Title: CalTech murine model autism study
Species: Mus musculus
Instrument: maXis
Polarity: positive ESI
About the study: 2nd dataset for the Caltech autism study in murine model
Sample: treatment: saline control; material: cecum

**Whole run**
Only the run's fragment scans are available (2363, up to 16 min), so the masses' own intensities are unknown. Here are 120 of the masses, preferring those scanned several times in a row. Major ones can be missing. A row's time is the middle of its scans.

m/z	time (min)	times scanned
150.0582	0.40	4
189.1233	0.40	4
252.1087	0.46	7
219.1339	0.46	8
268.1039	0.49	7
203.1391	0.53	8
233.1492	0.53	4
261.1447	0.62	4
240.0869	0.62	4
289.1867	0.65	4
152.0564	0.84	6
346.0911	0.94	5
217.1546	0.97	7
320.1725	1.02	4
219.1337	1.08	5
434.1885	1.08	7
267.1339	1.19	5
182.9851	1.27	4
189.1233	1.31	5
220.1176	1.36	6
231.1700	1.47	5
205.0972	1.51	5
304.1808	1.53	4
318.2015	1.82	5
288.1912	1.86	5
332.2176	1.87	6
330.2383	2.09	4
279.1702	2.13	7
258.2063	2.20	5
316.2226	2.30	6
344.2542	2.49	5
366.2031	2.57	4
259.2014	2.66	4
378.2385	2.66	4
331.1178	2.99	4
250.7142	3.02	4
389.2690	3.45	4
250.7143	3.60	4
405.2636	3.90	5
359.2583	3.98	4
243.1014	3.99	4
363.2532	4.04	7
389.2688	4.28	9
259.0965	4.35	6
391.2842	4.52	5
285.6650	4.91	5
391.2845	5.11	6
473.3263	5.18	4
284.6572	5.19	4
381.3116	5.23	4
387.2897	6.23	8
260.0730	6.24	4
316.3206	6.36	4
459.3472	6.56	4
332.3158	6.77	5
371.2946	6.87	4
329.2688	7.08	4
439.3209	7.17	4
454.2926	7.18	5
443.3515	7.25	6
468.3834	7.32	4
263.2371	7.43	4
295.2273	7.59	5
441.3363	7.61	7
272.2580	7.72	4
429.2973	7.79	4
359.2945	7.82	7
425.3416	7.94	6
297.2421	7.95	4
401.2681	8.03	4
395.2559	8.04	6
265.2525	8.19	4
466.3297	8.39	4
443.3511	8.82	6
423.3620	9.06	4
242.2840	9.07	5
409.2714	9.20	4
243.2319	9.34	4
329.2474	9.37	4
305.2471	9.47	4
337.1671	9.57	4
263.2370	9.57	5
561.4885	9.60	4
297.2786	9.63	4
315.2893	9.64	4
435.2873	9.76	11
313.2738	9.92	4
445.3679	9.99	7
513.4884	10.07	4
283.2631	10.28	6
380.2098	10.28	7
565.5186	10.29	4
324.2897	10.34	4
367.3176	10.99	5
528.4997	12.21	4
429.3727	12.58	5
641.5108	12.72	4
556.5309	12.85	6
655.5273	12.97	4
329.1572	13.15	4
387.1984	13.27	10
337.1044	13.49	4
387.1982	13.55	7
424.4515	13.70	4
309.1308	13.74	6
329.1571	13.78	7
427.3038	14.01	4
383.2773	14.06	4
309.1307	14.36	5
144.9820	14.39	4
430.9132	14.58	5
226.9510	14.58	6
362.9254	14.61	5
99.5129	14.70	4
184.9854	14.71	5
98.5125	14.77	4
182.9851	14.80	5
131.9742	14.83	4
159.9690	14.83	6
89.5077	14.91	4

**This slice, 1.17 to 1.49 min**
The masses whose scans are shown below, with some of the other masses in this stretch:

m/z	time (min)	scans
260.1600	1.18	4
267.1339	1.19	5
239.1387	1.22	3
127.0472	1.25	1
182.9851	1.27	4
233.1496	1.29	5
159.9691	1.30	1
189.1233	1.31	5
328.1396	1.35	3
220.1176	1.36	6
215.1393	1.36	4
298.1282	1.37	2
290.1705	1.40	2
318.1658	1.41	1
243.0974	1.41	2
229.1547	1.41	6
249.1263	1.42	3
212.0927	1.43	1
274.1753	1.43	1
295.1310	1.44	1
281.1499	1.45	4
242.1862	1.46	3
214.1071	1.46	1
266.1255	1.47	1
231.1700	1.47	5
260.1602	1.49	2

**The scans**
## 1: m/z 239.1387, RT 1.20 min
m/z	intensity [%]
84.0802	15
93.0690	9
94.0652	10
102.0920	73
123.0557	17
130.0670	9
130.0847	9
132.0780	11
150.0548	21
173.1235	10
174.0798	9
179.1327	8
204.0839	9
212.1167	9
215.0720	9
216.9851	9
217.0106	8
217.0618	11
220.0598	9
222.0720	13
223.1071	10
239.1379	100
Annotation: Best ion formula, uncertain: C12H19N2O3+. (p = 0.82).
Assigned peaks: 239.1379 C12H19N2O3+ (precursor); 223.1071 C11H15N2O3+; 150.0548 C8H8NO2+; 123.0557 C6H7N2O+; 102.0920 C5H12NO+; 94.0652 C6H8N+; 93.0690 C7H9+; 84.0802 C5H10N+

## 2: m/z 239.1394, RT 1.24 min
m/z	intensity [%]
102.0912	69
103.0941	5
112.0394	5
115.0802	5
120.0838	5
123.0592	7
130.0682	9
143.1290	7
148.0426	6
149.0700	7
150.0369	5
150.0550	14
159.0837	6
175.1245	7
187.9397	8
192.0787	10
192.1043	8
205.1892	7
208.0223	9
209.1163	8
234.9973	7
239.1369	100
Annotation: Fragments with one fitting formula: 143.1290 C6H15N4+, 112.0394 C5H6NO2+, 102.0912 C5H12NO+. Ranked ion formulas (unconfirmed): C12H19N2O3+, score 0.09. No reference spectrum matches.

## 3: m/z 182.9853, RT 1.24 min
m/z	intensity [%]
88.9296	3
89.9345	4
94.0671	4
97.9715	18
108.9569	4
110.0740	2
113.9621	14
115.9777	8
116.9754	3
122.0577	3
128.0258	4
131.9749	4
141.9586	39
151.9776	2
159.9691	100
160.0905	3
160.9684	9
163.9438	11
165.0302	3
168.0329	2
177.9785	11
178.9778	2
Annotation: Reads as inorganic or metal-containing ion. (p = 0.80)

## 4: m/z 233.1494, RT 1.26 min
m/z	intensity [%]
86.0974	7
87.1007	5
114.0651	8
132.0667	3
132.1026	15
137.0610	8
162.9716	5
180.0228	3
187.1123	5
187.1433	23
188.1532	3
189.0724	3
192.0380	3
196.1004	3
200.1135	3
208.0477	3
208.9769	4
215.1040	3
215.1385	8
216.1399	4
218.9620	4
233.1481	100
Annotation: C10H21N2O4+; most likely C10H20N2O4 as [M+H]+. No structure assigned.

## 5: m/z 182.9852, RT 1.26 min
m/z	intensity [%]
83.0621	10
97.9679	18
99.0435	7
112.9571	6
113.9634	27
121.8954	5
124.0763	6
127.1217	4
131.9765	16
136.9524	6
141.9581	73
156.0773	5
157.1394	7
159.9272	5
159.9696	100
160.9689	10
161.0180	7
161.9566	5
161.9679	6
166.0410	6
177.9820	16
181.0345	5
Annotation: Reads as inorganic or metal-containing ion. (p = 0.80)

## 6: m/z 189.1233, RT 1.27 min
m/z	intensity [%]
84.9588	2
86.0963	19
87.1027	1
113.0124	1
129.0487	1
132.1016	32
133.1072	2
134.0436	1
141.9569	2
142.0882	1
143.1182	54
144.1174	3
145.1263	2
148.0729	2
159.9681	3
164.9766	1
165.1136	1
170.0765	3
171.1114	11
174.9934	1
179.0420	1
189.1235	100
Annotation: [M+H]+ of C8H16N2O3; probably Gly-Leu, CC(C)CC(NC(=O)CN)C(=O)O or a near isomer. (p = 0.76). Class: Carboxylic acids and derivatives. This scan alone may not settle the call.
Assigned peaks: 189.1235 C8H17N2O3+ (precursor); 143.1182 C7H15N2O+; 132.1016 C6H14NO2+; 86.0963 C5H12N+

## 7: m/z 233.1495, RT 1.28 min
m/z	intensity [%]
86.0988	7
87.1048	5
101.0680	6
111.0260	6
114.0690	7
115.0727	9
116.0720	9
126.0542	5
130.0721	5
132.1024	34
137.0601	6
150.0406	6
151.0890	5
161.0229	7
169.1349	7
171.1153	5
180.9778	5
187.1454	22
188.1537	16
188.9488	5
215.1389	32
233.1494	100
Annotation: C10H21N2O4+; most likely C10H20N2O4 as [M+H]+. No structure assigned.

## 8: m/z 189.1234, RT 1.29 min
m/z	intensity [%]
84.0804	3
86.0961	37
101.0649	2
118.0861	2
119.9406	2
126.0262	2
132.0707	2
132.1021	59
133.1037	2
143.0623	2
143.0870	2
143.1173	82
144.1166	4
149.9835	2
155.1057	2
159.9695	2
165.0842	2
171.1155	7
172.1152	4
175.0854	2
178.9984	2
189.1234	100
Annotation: C8H17N2O3+; most likely C8H16N2O3 as [M+H]+. No structure assigned. (p = 0.98). Class: Carboxylic acids and derivatives.
Assigned peaks: 189.1234 C8H17N2O3+ (precursor); 143.1173 C7H15N2O+; 132.1021 C6H14NO2+; 86.0961 C5H12N+
Candidates for C8H16N2O3 [M+H]+, with the chance of each: Gly-Ile, CCC(C)C(NC(=O)CN)C(=O)O: 0.17; not listed: 0.83

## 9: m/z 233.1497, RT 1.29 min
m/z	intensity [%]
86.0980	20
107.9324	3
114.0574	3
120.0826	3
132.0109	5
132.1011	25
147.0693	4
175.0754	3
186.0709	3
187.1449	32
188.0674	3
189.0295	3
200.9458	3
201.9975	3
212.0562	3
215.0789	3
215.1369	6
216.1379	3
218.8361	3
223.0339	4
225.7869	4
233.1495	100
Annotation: C10H21N2O4+; most likely C10H20N2O4 as [M+H]+. No structure assigned. (p = 0.79). Class: Carboxylic acids and derivatives.
Assigned peaks: 233.1495 C10H21N2O4+ (precursor); 187.1449 C9H19N2O2+; 132.1011 C6H14NO2+

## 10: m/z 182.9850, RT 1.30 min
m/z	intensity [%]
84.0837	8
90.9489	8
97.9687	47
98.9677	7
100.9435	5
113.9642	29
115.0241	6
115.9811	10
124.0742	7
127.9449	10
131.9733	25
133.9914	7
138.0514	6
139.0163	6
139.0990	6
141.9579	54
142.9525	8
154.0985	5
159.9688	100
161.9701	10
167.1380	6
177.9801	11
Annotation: Reads as inorganic or metal-containing ion. (p = 0.80)

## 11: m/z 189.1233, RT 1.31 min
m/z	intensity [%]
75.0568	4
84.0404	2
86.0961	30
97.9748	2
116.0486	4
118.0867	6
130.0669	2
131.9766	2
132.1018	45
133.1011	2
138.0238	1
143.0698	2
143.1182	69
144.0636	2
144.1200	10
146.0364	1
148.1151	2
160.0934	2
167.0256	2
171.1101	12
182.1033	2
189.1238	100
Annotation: [M+H]+ of C8H16N2O3; probably Gly-Leu, CC(C)CC(NC(=O)CN)C(=O)O or a near isomer. (p = 0.76). Class: Carboxylic acids and derivatives. This scan alone may not settle the call.
Assigned peaks: 189.1238 C8H17N2O3+ (precursor); 143.1182 C7H15N2O+; 132.1018 C6H14NO2+; 118.0867 C5H12NO2+; 86.0961 C5H12N+

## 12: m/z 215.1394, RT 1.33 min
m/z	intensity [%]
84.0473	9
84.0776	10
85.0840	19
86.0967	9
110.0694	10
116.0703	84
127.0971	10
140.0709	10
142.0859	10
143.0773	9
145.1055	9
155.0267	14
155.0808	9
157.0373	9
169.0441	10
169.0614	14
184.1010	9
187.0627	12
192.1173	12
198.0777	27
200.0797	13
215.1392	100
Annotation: Best ion formula, uncertain: C10H19N2O3+. This scan alone may not settle the call.

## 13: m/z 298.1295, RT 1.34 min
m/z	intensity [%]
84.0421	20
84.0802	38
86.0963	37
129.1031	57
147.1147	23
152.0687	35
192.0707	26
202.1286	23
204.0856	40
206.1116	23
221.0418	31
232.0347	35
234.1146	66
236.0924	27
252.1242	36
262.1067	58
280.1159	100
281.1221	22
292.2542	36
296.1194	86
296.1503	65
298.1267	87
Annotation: Best ion formula, uncertain: C14H20NO6+. This scan alone may not settle the call.

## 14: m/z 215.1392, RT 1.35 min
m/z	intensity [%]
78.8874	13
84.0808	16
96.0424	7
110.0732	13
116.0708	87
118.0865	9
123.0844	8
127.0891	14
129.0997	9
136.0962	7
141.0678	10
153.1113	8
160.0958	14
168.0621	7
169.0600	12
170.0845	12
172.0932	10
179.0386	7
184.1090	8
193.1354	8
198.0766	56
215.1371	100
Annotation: Fragments with one fitting formula: 136.0962 C5H14NO3+, 118.0865 C5H12NO2+, 116.0708 C5H10NO2+, 84.0808 C5H10N+. Possible markers: 84.0808 (lysine or pipecolate immonium). No confident formula. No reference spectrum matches.

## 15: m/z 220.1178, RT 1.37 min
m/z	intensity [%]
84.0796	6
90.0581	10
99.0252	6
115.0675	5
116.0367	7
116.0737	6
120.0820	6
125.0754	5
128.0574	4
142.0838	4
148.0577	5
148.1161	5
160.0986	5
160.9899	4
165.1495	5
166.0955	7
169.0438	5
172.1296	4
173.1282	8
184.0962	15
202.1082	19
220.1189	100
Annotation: Ion formula C9H18NO5+; adduct and structure open.

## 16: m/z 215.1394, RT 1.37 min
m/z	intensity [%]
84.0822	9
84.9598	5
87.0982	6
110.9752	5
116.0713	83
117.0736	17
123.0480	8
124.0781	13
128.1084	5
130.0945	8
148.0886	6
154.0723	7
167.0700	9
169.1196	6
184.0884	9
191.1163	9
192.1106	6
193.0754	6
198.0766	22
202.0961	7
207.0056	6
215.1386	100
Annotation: Best ion formula, uncertain: C10H19N2O3+. This scan alone may not settle the call.

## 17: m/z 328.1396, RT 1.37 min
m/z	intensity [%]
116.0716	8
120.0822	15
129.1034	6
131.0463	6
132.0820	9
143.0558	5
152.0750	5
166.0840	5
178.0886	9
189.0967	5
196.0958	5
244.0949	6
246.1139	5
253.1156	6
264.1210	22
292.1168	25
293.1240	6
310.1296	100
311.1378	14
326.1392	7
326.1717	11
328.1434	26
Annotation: Best ion formula, uncertain: C15H22NO7+.

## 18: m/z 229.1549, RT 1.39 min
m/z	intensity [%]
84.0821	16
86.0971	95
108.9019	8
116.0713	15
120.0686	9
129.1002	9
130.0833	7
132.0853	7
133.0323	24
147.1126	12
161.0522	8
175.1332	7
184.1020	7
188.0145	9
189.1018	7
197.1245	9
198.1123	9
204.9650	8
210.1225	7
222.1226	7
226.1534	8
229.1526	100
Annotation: Fragments with one fitting formula: 147.1126 C6H15N2O2+. No confident formula. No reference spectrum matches.

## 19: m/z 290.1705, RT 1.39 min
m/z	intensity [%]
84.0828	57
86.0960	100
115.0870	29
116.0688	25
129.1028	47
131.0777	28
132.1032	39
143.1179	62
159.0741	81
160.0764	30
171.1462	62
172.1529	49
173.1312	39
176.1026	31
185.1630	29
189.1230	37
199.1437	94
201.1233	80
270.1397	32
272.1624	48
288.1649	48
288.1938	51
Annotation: Best ion formula, uncertain: C12H24N3O5+.

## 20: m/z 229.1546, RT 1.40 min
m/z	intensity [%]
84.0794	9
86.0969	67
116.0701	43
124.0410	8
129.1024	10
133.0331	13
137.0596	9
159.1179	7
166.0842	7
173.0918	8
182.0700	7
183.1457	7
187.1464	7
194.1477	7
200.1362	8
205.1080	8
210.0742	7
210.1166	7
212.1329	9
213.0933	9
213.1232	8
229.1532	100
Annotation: C11H21N2O3+; most likely C11H20N2O3 as [M+H]+. No structure assigned. (p = 0.83).
Assigned peaks: 229.1532 C11H21N2O3+ (precursor); 213.1232 C10H17N2O3+; 173.0918 C7H13N2O3+; 137.0596 C8H9O2+; 129.1024 C6H13N2O+; 116.0701 C5H10NO2+; 86.0969 C5H12N+

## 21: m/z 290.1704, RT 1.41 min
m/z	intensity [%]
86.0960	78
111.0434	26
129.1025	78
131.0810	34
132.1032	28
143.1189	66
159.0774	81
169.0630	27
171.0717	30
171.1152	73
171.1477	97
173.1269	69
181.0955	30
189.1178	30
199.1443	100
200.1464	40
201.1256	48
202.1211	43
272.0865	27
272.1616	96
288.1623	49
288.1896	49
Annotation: Best ion formula, uncertain: C12H24N3O5+.

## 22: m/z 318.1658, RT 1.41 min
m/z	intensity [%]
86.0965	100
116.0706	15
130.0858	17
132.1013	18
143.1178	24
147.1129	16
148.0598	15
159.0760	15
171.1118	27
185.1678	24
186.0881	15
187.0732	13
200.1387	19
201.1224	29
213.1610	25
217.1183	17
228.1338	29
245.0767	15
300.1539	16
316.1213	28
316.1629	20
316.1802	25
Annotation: C13H24N3O6+; most likely C13H23N3O6 as [M+H]+. No structure assigned. (p = 0.99).
Assigned peaks: 245.0767 C9H13N2O6+; 228.1338 C10H18N3O3+; 217.1183 C9H17N2O4+; 201.1224 C9H17N2O3+; 200.1387 C9H18N3O2+; 187.0732 C10H9N3O+•; 171.1118 C8H15N2O2+; 159.0760 C6H11N2O3+; 148.0598 C5H10NO4+; 147.1129 C6H15N2O2+; 143.1178 C7H15N2O+; 132.1013 C6H14NO2+; 130.0858 C6H12NO2+; 116.0706 C5H10NO2+; 86.0965 C5H12N+
Candidates for C13H23N3O6 [M+H]+, with the chance of each: Leu-Gly-Glu, CC(C)CC(N)C(=O)NCC(=O)NC(CCC(=O)O)C(=O)O: 0.07; Ile-Gly-Glu, CCC(C)C(N)C(=O)NCC(=O)NC(CCC(=O)O)C(=O)O: 0.04; not listed: 0.89

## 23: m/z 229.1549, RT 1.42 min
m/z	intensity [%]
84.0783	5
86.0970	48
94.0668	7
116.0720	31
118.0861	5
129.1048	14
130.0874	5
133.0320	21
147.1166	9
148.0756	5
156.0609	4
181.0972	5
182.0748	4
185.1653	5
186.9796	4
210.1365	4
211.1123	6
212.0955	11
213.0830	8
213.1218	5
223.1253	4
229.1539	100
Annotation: Ion formula C11H21N2O3+; adduct and structure open.

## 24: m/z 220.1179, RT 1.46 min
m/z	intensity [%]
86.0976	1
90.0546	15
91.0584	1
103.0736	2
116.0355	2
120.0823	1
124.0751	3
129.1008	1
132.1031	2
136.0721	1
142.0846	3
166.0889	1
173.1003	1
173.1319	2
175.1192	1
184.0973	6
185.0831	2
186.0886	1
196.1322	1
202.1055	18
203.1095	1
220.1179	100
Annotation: Ion formula C9H18NO5+; adduct and structure open. This scan alone may not settle the call.

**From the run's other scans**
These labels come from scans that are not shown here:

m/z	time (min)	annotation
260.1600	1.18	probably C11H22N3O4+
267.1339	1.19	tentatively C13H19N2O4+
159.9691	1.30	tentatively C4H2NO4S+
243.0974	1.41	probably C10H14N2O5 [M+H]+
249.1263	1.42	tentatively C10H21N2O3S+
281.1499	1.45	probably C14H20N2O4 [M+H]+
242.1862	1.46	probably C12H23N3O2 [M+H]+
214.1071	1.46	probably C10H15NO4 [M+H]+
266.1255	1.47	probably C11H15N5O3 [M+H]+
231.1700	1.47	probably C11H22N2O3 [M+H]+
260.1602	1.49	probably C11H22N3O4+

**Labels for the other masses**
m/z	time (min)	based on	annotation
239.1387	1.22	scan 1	tentatively C12H19N2O3+
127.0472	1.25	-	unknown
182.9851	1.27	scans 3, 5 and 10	probably an inorganic or metal-containing ion
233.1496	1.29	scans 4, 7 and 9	probably C10H20N2O4 [M+H]+
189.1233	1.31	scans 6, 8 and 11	likely Gly-Leu or an isomer, C8H16N2O3 [M+H]+
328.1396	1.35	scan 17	tentatively C15H22NO7+
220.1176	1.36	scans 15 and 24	probably C9H18NO5+
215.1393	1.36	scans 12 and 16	tentatively C10H19N2O3+
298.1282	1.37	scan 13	tentatively C14H20NO6+
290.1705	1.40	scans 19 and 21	tentatively C12H24N3O5+
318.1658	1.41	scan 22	probably C13H23N3O6 [M+H]+
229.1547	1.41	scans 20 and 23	probably C11H20N2O3 [M+H]+
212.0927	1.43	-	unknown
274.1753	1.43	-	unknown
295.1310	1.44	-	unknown